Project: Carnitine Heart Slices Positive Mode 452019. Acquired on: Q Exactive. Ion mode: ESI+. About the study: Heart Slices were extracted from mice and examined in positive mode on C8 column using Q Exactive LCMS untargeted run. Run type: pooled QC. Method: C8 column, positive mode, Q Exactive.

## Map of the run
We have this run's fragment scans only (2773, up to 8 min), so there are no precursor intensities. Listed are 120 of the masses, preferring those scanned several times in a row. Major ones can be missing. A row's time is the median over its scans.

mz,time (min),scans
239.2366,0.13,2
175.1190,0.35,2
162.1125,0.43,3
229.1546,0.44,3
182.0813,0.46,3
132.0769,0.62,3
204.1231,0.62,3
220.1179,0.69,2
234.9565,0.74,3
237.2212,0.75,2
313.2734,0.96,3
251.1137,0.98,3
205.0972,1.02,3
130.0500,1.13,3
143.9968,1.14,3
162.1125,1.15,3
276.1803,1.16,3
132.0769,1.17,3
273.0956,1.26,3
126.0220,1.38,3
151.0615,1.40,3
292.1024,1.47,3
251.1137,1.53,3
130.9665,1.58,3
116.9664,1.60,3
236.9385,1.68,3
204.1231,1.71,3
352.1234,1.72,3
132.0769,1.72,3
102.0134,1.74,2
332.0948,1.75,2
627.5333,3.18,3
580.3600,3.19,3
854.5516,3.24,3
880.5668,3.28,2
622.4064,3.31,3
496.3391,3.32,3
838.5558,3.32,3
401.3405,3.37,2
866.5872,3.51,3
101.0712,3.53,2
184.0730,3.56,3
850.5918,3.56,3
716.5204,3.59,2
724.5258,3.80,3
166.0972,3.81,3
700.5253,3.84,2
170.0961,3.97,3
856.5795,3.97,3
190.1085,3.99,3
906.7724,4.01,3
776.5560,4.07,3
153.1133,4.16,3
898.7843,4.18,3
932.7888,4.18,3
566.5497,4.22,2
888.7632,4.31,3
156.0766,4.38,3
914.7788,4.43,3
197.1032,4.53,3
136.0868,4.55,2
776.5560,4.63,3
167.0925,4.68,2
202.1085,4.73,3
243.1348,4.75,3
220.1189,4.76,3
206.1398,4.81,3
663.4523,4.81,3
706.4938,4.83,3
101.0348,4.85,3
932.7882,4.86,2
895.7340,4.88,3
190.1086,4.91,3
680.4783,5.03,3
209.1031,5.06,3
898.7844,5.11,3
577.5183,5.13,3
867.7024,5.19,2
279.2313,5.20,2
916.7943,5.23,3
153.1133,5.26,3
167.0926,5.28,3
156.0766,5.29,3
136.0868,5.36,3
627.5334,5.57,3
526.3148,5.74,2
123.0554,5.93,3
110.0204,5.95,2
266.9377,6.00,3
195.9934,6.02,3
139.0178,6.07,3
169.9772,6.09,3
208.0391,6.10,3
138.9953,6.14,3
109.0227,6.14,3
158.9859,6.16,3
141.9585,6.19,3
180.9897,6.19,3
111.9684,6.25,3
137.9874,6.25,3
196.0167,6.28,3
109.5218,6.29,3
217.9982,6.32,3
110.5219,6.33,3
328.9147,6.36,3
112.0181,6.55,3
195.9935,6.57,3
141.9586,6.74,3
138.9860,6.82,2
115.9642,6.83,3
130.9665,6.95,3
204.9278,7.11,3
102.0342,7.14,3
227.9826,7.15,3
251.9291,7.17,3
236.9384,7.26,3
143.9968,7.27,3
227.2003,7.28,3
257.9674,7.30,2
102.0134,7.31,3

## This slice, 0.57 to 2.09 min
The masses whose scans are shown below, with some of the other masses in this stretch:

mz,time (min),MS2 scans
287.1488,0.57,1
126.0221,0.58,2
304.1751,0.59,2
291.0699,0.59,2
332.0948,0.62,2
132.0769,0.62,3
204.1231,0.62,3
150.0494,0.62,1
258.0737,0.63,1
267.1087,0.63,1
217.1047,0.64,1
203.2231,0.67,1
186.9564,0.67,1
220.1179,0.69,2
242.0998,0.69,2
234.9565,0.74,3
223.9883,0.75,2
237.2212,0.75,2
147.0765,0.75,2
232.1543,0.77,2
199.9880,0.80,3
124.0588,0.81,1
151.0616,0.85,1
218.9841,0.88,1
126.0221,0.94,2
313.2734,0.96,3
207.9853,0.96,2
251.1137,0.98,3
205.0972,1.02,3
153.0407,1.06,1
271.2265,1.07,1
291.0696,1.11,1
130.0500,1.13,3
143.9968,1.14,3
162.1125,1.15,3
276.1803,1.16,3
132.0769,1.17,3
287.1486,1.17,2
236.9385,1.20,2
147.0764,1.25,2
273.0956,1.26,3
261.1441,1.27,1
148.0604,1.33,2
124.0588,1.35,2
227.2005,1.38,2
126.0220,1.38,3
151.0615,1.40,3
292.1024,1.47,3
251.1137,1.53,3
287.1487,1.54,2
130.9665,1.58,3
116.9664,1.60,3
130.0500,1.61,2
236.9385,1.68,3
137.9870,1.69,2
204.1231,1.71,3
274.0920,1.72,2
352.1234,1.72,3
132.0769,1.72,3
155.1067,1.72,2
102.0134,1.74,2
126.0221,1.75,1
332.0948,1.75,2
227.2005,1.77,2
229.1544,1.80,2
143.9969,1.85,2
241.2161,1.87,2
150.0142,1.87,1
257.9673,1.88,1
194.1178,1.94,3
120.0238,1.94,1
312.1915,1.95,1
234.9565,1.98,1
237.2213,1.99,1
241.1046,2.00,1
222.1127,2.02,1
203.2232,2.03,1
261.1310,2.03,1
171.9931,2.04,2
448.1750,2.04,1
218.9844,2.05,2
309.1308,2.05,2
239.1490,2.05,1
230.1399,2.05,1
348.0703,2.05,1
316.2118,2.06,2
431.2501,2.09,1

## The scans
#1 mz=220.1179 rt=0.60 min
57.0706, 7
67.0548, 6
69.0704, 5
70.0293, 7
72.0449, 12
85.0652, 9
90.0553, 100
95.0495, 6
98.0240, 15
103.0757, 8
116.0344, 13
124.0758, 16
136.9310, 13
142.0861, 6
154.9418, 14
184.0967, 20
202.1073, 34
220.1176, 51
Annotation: pantothenic acid, C9H17NO5, [M+H]+, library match (level 2). SMILES CC(C)(CO)C(O)C(=O)NCCC(=O)O. (Organic oxygen compounds / Organooxygen compounds).
Peak formulas, by exact mass:
  57.0706: C4H9+
  67.0548: C5H7+
  69.0704: C5H9+
  70.0293: C3H4NO+
  72.0449: C3H6NO+
  85.0652: C5H9O+
  90.0553: C3H8NO2+
  95.0495: C6H7O+
  98.0240: C4H4NO2+
  103.0757: C5H11O2+
  116.0344: C4H6NO3+
  124.0758: C7H10NO+
  142.0861: C7H12NO2+ (C2H6O3 lost)
  184.0967: C9H14NO3+ (2 H2O lost)
  202.1073: C9H16NO4+ (H2O lost)
  220.1176: C9H18NO5+ precursor

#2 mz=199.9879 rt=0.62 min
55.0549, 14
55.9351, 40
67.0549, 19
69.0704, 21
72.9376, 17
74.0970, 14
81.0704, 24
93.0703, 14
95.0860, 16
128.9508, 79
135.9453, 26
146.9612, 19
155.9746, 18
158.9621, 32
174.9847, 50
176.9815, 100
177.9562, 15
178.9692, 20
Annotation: Reads as inorganic or metal-containing ion.

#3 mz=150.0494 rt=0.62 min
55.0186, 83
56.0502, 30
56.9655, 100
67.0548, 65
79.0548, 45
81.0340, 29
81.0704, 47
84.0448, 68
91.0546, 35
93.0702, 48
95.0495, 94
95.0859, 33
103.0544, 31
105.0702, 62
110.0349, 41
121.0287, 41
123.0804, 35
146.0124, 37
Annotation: By mass alone: 105.0702 C8H9+, 103.0544 C8H7+, 91.0546 C7H7+, 79.0548 C6H7+. Commonly read as 91.0546 (benzyl or tropylium), though other structures fit.

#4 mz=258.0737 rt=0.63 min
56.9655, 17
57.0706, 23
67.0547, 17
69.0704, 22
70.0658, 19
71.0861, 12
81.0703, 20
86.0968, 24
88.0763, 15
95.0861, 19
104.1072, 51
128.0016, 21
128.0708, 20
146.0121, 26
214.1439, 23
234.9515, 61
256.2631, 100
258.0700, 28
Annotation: Comes out with scan 1, and the two masses fit one molecule, C9H17NO5, as [M+H]+ there and [M+K]+ here. That would make the ion C9H17KNO5+.
Peak formulas, by exact mass:
  57.0706: C4H9+
  67.0547: C5H7+
  69.0704: C5H9+
  70.0658: C4H8N+
  71.0861: C5H11+
  81.0703: C6H9+
  86.0968: C5H12N+
  88.0763: C4H10NO+
  95.0861: C7H11+
  104.1072: C5H14NO+
  128.0016: C7H5K+•
  128.0708: C6H10NO2+

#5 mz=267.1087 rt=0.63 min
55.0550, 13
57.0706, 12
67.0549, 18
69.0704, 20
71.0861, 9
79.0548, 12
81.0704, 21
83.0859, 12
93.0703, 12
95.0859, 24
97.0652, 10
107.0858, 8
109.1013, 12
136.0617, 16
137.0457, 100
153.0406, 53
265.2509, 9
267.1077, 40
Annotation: Likely formula C11H14N4O4 ([M+H]+, ion C11H15N4O4+).
Peak formulas, by exact mass:
  55.0550: C4H7+
  57.0706: C4H9+
  67.0549: C5H7+
  69.0704: C5H9+
  71.0861: C5H11+
  79.0548: C6H7+
  81.0704: C6H9+
  83.0859: C6H11+
  93.0703: C7H9+
  95.0859: C7H11+
  97.0652: C6H9O+
  107.0858: C8H11+
  109.1013: C8H13+
  136.0617: C4H10NO4+
  137.0457: C5H5N4O+
  153.0406: C5H5N4O2+

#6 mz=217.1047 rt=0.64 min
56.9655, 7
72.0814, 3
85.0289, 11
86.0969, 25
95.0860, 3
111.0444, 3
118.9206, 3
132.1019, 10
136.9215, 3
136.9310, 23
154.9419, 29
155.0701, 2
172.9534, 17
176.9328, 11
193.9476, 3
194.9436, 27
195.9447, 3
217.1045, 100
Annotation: By mass alone: 86.0969 C5H12N+, 72.0814 C4H10N+. Commonly read as 86.0969 (leucine or isoleucine immonium), though other structures fit.

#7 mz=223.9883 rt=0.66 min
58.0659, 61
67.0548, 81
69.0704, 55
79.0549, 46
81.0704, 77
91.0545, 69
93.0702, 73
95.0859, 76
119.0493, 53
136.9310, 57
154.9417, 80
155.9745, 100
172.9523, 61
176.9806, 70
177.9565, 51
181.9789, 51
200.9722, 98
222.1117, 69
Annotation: Reads as inorganic or metal-containing ion. This scan alone may not settle the call.

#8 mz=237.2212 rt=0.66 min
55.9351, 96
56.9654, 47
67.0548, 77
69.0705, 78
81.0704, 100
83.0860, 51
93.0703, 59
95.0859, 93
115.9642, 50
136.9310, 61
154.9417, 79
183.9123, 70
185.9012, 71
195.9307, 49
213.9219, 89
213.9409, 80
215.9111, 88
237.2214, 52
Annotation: Likely formula C16H28O ([M+H]+, ion C16H29O+). Some main peaks are unassigned, so the spectrum may be mixed.

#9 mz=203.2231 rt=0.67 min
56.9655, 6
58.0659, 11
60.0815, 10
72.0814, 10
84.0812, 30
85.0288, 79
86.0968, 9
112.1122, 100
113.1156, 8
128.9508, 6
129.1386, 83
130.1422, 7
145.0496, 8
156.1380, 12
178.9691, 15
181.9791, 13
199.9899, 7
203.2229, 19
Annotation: The ion is C10H27N4+. Some main peaks are unassigned, so the spectrum may be mixed.

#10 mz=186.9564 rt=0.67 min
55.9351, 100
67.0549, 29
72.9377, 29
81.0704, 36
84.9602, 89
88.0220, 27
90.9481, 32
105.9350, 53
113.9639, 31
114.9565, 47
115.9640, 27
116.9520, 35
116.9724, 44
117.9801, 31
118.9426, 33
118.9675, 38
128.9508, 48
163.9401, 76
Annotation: Reads as inorganic or metal-containing ion.

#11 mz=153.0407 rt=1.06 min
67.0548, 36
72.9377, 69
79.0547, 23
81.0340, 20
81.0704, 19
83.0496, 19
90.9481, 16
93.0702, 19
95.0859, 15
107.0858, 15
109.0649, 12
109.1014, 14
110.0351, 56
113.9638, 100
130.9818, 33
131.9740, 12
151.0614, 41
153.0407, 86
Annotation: Likely formula C5H4N4O2 ([M+H]+, ion C5H5N4O2+). Some main peaks are unassigned, so the spectrum may be mixed.

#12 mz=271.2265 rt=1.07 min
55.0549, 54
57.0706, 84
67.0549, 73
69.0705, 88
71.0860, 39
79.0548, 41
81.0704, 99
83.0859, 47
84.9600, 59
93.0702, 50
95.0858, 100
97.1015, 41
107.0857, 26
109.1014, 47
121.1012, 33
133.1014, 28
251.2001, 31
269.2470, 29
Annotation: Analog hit: MG 18:1 | [M+H-H2O]+ | delta -68.0626 | -C5H8. 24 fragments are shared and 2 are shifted. That gives C16H31O3+. The link is tentative.
Peak formulas, by exact mass:
  55.0549: C4H7+
  57.0706: C4H9+
  67.0549: C5H7+
  69.0705: C5H9+
  71.0860: C5H11+
  79.0548: C6H7+
  81.0704: C6H9+
  83.0859: C6H11+
  93.0702: C7H9+
  95.0858: C7H11+
  97.1015: C7H13+
  107.0857: C8H11+
  109.1014: C8H13+
  121.1012: C9H13+
  133.1014: C10H13+

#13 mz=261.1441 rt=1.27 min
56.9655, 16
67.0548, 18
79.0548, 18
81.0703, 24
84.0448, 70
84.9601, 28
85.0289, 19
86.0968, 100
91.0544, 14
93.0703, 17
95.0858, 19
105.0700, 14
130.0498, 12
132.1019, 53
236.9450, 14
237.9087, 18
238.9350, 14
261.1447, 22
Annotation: Likely formula C11H20N2O5 ([M+H]+, ion C11H21N2O5+). Class: Carboxylic acids and derivatives.
Peak formulas, by exact mass:
  67.0548: C5H7+
  79.0548: C6H7+
  81.0703: C6H9+
  84.0448: C4H6NO+
  85.0289: C4H5O2+
  86.0968: C5H12N+
  91.0544: C7H7+
  93.0703: C7H9+
  95.0858: C7H11+
  105.0700: C8H9+
  130.0498: C5H8NO3+
  132.1019: C6H14NO2+
  261.1447: C11H21N2O5+ precursor
Structure candidates for C11H20N2O5 [M+H]+, most likely first:
  gamma-Glutamylleucine, CC(C)CC(NC(=O)CCC(N)C(=O)O)C(=O)O 25%
  gamma-Glu-Ile, CCC(C)C(NC(=O)CCC(N)C(=O)O)C(=O)O 13%
  2-[[(4S)-4-amino-4-carboxybutanoyl]amino]hexanoic acid, CCCCC(NC(=O)CCC(N)C(=O)O)C(=O)O 9%
  none of these 53%

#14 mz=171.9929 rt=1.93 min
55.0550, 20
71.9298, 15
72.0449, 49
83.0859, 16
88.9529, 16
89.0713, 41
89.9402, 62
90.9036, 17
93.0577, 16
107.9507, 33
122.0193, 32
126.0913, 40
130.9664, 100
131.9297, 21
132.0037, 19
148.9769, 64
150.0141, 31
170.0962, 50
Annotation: Reads as inorganic or metal-containing ion. This scan alone may not settle the call.

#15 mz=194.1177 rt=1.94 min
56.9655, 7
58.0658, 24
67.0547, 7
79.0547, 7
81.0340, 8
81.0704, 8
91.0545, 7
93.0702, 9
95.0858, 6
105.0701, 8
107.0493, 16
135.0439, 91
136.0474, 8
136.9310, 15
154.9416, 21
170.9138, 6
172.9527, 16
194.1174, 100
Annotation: Likely formula C11H15NO2 ([M+H]+, ion C11H16NO2+).
Peak formulas, by exact mass:
  58.0658: C3H8N+
  67.0547: C5H7+
  79.0547: C6H7+
  81.0340: C5H5O+
  81.0704: C6H9+
  91.0545: C7H7+
  93.0702: C7H9+
  95.0858: C7H11+ (C4H5NO2 lost)
  105.0701: C8H9+ (C3H7NO2 lost)
  107.0493: C7H7O+ (C4H9NO lost)
  135.0439: C8H7O2+ (C3H9N lost)
  194.1174: C11H16NO2+ precursor

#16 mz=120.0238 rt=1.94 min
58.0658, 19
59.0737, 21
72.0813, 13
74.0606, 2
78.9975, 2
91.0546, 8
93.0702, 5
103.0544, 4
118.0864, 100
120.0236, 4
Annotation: Unknown.

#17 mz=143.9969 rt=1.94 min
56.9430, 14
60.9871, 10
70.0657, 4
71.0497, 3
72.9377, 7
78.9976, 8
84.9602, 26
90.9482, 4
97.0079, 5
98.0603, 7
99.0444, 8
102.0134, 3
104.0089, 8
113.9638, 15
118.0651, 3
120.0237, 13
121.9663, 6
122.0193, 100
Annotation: Unassigned.

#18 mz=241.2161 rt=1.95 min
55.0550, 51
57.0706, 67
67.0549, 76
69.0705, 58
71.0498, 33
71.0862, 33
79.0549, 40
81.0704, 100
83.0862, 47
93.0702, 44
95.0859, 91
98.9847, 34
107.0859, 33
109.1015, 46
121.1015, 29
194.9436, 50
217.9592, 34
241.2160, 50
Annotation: By mass alone: 109.1015 C8H13+, 95.0859 C7H11+, 83.0862 C6H11+, 81.0704 C6H9+, 71.0862 C5H11+, 71.0498 C4H7O+, 69.0705 C5H9+, 67.0549 C5H7+, 57.0706 C4H9+, 55.0550 C4H7+.

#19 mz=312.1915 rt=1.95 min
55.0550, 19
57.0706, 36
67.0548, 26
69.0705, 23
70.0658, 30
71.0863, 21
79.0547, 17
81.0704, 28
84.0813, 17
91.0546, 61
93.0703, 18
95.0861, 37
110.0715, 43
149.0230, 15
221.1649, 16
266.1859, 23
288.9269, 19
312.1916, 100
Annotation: Likely formula C15H25N3O4 ([M+H]+, ion C15H26N3O4+). This scan alone may not settle the call.
Peak formulas, by exact mass:
  55.0550: C4H7+
  57.0706: C4H9+
  67.0548: C5H7+
  69.0705: C5H9+
  70.0658: C4H8N+
  71.0863: C5H11+
  79.0547: C6H7+
  81.0704: C6H9+
  84.0813: C5H10N+
  91.0546: C7H7+
  93.0703: C7H9+
  95.0861: C7H11+
  110.0715: C5H8N3+
  149.0230: C8H5O3+
  221.1649: C13H21N2O+ (C2H5NO3 lost)
  266.1859: C14H24N3O2+ (CH2O2 lost)
  312.1916: C15H26N3O4+ precursor

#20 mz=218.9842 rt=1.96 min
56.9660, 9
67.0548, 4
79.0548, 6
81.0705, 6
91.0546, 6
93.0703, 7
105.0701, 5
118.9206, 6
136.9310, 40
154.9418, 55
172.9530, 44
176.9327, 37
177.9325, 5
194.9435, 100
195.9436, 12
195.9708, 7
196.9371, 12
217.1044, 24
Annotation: Reads as inorganic or metal-containing ion.

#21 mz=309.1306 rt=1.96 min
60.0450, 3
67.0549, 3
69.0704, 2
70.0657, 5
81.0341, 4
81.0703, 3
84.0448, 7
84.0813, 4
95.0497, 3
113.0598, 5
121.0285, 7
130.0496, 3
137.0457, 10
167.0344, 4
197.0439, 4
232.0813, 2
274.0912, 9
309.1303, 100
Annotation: Best ion formula, uncertain: C11H21N2O8+.
Peak formulas, by exact mass:
  60.0450: C2H6NO+
  67.0549: C5H7+
  69.0704: C5H9+
  70.0657: C4H8N+
  81.0341: C5H5O+
  81.0703: C6H9+
  84.0448: C4H6NO+
  84.0813: C5H10N+
  95.0497: C6H7O+
  113.0598: C6H9O2+
  121.0285: C7H5O2+
  130.0496: C5H8NO3+
  137.0457: C4H9O5+
  167.0344: C8H7O4+
  232.0813: C9H14NO6+ (C2H7NO2 lost)
  309.1303: C11H21N2O8+ precursor
Structure candidates, most likely first:
  5-N-Acetyl-2-deoxy-2,3-didehydro-neuraminic acid, CC(=O)NC1C(O)C=C(C(=O)O)OC1C(O)C(O)CO as [M+NH4]+ 9%
  CC(=O)NC1C(O)CC(O)(C(=O)O)OC1C(O)C(O)CN as [M+H]+ 7%
  none of these 84%

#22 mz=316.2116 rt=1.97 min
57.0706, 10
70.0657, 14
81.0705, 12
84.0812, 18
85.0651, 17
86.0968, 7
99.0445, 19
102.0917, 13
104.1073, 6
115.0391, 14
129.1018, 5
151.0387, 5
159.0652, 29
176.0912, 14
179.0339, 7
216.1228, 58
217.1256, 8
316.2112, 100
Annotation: [M+H]+ of C16H29NO5; best candidate, uncertain: COC(=O)CCC(=O)OCCN1C(C)(C)CC(O)CC1(C)C.
Peak formulas, by exact mass:
  57.0706: C4H9+
  70.0657: C4H8N+
  81.0705: C6H9+
  84.0812: C5H10N+
  85.0651: C5H9O+
  86.0968: C5H12N+
  99.0445: C5H7O2+
  102.0917: C5H12NO+
  104.1073: C5H14NO+
  115.0391: C5H7O3+
  151.0387: C8H7O3+
  159.0652: C7H11O4+
  176.0912: C7H14NO4+
  216.1228: C10H18NO4+
  316.2112: C16H30NO5+ precursor
Structure candidates for C16H29NO5 [M+H]+, most likely first:
  COC(=O)CCC(=O)OCCN1C(C)(C)CC(O)CC1(C)C 62%
  none of these 38%

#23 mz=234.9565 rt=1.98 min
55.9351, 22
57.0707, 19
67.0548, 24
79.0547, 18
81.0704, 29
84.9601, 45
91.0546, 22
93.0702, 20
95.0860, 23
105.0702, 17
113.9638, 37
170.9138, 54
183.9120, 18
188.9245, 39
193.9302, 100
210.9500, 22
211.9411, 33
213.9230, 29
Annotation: Probably not a sample metabolite as such: iron adduct ion, FeC5H8N2O3Cl+.

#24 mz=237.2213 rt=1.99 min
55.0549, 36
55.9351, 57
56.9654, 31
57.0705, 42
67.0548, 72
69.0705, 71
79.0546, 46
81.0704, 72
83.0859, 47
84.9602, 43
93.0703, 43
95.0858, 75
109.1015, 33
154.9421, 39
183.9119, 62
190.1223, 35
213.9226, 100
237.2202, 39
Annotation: By mass alone: 109.1015 C8H13+, 95.0858 C7H11+, 93.0703 C7H9+, 83.0859 C6H11+, 81.0704 C6H9+, 79.0546 C6H7+, 69.0705 C5H9+, 67.0548 C5H7+, 57.0705 C4H9+, 55.0549 C4H7+.

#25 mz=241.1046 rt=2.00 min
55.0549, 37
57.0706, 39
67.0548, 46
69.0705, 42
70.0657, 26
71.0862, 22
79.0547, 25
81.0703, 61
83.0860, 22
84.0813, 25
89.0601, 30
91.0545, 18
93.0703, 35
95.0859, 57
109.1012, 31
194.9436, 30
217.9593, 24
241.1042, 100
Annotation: By mass alone: 109.1012 C8H13+, 95.0859 C7H11+, 91.0545 C7H7+, 89.0601 C4H9O2+, 84.0813 C5H10N+, 83.0860 C6H11+, 81.0703 C6H9+, 79.0547 C6H7+, 71.0862 C5H11+, 70.0657 C4H8N+, 69.0705 C5H9+, 67.0548 C5H7+, 57.0706 C4H9+, 55.0549 C4H7+. Commonly read as 91.0545 (benzyl or tropylium), 89.0601 (polyethylene glycol unit), 84.0813 (lysine or pipecolate immonium), though other structures fit.

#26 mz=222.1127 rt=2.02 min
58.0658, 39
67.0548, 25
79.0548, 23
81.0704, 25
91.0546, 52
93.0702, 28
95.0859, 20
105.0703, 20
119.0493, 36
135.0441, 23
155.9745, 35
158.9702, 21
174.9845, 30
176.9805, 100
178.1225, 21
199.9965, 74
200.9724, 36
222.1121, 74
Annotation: Best ion formula, uncertain: C12H16NO3+. This scan alone may not settle the call.
Peak formulas, by exact mass:
  58.0658: C3H8N+
  67.0548: C5H7+
  79.0548: C6H7+
  81.0704: C6H9+
  91.0546: C7H7+
  93.0702: C7H9+
  95.0859: C7H11+
  105.0703: C8H9+
  119.0493: C8H7O+
  135.0441: C8H7O2+ (C4H9NO lost)
  178.1225: C11H16NO+ (CO2 lost)
  222.1121: C12H16NO3+ precursor

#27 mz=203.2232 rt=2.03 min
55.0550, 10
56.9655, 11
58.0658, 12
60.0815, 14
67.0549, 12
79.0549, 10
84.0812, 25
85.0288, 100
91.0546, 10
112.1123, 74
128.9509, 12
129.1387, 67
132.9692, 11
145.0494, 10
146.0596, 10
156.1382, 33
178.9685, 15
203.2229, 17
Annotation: The ion is C10H27N4+. Some main peaks are unassigned, so the spectrum may be mixed.

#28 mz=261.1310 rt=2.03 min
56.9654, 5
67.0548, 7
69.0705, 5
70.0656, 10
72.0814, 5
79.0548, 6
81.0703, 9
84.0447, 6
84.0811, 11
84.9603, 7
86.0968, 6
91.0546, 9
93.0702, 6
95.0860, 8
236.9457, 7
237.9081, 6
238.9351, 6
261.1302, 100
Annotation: By mass alone: 95.0860 C7H11+, 93.0702 C7H9+, 91.0546 C7H7+, 86.0968 C5H12N+, 84.0811 C5H10N+, 84.0447 C4H6NO+, 81.0703 C6H9+, 79.0548 C6H7+, 72.0814 C4H10N+, 70.0656 C4H8N+, 69.0705 C5H9+, 67.0548 C5H7+. Commonly read as 91.0546 (benzyl or tropylium), 86.0968 (leucine or isoleucine immonium), 84.0811 (lysine or pipecolate immonium), though other structures fit.

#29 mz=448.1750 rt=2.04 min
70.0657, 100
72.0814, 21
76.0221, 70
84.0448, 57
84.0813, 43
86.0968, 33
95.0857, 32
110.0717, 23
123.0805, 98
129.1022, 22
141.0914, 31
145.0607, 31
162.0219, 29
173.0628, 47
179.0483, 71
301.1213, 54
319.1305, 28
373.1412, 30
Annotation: Best ion formula, uncertain: C18H30N3O8S+.
Peak formulas, by exact mass:
  70.0657: C4H8N+
  72.0814: C4H10N+
  76.0221: C2H6NS+
  84.0448: C4H6NO+
  84.0813: C5H10N+
  86.0968: C5H12N+
  95.0857: C7H11+
  110.0717: C5H8N3+
  123.0805: C8H11O+
  129.1022: C6H13N2O+
  141.0914: C8H13O2+
  145.0607: C5H9N2O3+
  162.0219: C5H8NO3S+
  173.0628: C8H13O2S+
  301.1213: C13H21N2O4S+
  319.1305: C16H19N2O5+

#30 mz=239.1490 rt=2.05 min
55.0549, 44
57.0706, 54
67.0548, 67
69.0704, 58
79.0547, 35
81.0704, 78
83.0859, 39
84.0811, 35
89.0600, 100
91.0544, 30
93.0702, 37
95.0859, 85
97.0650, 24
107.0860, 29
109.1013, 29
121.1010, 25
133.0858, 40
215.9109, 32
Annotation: By mass alone: 89.0600 C4H9O2+, 84.0811 C5H10N+, 67.0548 C5H7+, 57.0706 C4H9+, 55.0549 C4H7+. Commonly read as 89.0600 (polyethylene glycol unit), 84.0811 (lysine or pipecolate immonium), though other structures fit.

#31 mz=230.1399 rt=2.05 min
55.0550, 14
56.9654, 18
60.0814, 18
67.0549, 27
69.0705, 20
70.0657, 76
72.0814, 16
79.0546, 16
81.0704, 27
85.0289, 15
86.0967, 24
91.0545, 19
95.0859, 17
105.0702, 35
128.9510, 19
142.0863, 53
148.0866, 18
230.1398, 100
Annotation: Best ion formula, uncertain: C11H20NO4+.
Peak formulas, by exact mass:
  55.0550: C4H7+
  67.0549: C5H7+
  69.0705: C5H9+
  79.0546: C6H7+
  81.0704: C6H9+
  85.0289: C4H5O2+
  91.0545: C7H7+
  95.0859: C7H11+
  105.0702: C8H9+
  230.1398: C11H20NO4+ precursor

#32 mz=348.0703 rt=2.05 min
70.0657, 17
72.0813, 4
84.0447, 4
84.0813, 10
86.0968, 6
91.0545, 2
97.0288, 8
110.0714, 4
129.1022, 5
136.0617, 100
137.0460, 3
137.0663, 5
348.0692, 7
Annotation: [M+H]+ of C10H14N5O7P, probably adenosine 5'-monophosphate, Nc1ncnc2c1ncn2C1OC(COP(=O)(O)O)C(O)C1O. Class: Purine nucleotides.
Peak formulas, by exact mass:
  70.0657: C4H8N+
  84.0813: C5H10N+
  86.0968: C5H12N+
  97.0288: C5H5O2+
  110.0714: C5H8N3+
  129.1022: C6H13N2O+
  348.0692: C10H15N5O7P+ precursor
Structure candidates for C10H14N5O7P [M+H]+, most likely first:
  adenosine 5'-monophosphate, Nc1ncnc2c1ncn2C1OC(COP(=O)(O)O)C(O)C1O 78%
  2'-Adenylic acid, Nc1ncnc2c1ncn2C1OC(CO)C(O)C1OP(=O)(O)O 3%
  none of these 19%

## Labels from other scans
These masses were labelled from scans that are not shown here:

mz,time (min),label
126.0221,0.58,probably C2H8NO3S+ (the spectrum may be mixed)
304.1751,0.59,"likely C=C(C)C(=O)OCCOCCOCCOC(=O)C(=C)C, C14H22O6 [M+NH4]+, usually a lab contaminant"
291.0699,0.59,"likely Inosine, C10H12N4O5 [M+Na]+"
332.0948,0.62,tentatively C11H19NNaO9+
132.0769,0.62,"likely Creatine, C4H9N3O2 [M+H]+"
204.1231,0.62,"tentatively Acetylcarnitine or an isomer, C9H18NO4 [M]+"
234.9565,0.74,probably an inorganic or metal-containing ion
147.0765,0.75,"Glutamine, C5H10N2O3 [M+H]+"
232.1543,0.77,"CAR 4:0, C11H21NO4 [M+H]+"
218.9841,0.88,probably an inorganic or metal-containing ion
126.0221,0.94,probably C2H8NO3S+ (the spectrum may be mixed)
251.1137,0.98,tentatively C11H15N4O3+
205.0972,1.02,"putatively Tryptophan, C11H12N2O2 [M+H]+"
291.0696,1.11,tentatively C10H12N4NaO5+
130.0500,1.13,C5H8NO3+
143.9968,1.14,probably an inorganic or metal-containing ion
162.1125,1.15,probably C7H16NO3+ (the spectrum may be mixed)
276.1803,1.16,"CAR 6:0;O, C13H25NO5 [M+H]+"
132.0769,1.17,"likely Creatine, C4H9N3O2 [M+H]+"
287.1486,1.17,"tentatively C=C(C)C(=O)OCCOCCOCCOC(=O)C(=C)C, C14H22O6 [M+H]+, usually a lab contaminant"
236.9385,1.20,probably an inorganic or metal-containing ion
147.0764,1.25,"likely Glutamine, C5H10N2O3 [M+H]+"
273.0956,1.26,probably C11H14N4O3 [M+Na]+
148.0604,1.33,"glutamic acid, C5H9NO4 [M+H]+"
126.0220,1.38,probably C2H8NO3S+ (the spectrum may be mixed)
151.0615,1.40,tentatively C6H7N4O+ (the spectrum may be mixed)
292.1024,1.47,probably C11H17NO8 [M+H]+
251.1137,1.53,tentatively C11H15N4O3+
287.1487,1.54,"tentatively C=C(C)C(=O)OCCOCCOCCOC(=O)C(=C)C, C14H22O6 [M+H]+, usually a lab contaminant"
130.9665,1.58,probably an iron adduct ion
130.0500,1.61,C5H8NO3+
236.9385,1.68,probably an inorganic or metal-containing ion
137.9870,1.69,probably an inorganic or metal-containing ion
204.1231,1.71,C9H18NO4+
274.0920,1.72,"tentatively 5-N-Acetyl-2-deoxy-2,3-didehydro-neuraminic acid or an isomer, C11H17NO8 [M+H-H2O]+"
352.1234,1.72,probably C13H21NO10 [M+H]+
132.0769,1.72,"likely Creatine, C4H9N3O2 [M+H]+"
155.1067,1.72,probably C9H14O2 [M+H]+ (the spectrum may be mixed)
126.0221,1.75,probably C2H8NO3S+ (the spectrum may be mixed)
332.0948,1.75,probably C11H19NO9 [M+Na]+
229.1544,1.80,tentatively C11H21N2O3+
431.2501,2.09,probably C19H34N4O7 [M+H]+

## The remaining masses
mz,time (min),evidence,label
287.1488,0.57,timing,"probably [M+H]+ of the molecule that gives 304.1751 (likely C=C(C)C(=O)OCCOCCOCCOC(=O)C(=C)C), usually a lab contaminant"
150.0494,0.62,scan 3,no label
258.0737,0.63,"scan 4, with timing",probably [M+K]+ of the molecule that gives 220.1179 (putatively pantothenic acid)
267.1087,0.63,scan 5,probably C11H14N4O4 [M+H]+
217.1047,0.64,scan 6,no label
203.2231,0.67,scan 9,probably C10H27N4+ (the spectrum may be mixed)
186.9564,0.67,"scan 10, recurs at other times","probably an inorganic or metal-containing ion (perhaps background, or a peak's tail)"
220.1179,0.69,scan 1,"putatively pantothenic acid, C9H17NO5 [M+H]+"
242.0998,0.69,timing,probably [M+Na]+ of the molecule that gives 220.1179 (putatively pantothenic acid)
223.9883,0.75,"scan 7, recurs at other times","probably an inorganic or metal-containing ion (perhaps background, or a peak's tail)"
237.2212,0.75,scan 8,probably C16H28O [M+H]+ (the spectrum may be mixed)
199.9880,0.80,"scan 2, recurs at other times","probably an inorganic or metal-containing ion (perhaps background, or a peak's tail)"
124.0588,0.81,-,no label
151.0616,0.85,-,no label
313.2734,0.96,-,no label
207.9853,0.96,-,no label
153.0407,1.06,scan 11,probably C5H4N4O2 [M+H]+ (the spectrum may be mixed)
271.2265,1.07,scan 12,C16H31O3+
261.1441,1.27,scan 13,probably C11H20N2O5 [M+H]+
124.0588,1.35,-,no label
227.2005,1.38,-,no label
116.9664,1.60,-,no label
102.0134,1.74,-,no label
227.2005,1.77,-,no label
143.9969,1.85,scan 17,no label
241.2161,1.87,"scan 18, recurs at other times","no label (perhaps background, or a peak's tail)"
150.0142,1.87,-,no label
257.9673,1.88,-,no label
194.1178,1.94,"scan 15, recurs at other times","probably C11H15NO2 [M+H]+ (perhaps background, or a peak's tail)"
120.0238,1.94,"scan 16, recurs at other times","no label (perhaps background, or a peak's tail)"
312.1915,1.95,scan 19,probably C15H25N3O4 [M+H]+
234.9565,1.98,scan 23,probably an iron adduct ion
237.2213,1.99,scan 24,no label
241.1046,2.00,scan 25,no label
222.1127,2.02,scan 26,tentatively C12H16NO3+
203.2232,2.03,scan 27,probably C10H27N4+ (the spectrum may be mixed)
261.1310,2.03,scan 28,no label
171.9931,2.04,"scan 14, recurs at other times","probably an inorganic or metal-containing ion (perhaps background, or a peak's tail)"
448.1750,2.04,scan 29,tentatively C18H30N3O8S+
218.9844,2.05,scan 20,probably an inorganic or metal-containing ion
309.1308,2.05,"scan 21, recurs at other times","tentatively C11H21N2O8+ (perhaps background, or a peak's tail)"
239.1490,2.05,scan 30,no label
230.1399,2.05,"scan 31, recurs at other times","tentatively C11H20NO4+ (perhaps background, or a peak's tail)"
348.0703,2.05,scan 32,"likely adenosine 5'-monophosphate, C10H14N5O7P [M+H]+"
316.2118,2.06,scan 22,"tentatively COC(=O)CCC(=O)OCCN1C(C)(C)CC(O)CC1(C)C, C16H29NO5 [M+H]+, usually a lab contaminant"

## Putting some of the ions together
- At 0.59 min, 2 masses probably come from one molecule, likely C=C(C)C(=O)OCCOCCOCCOC(=O)C(=C)C (C14H22O6), usually a lab contaminant: 304.1751 [M+NH4]+ and 287.1488 [M+H]+.
- At 0.69 min, 3 masses probably come from one molecule, putatively pantothenic acid (C9H17NO5): 220.1179 [M+H]+, 242.0998 [M+Na]+ and 258.0737 [M+K]+.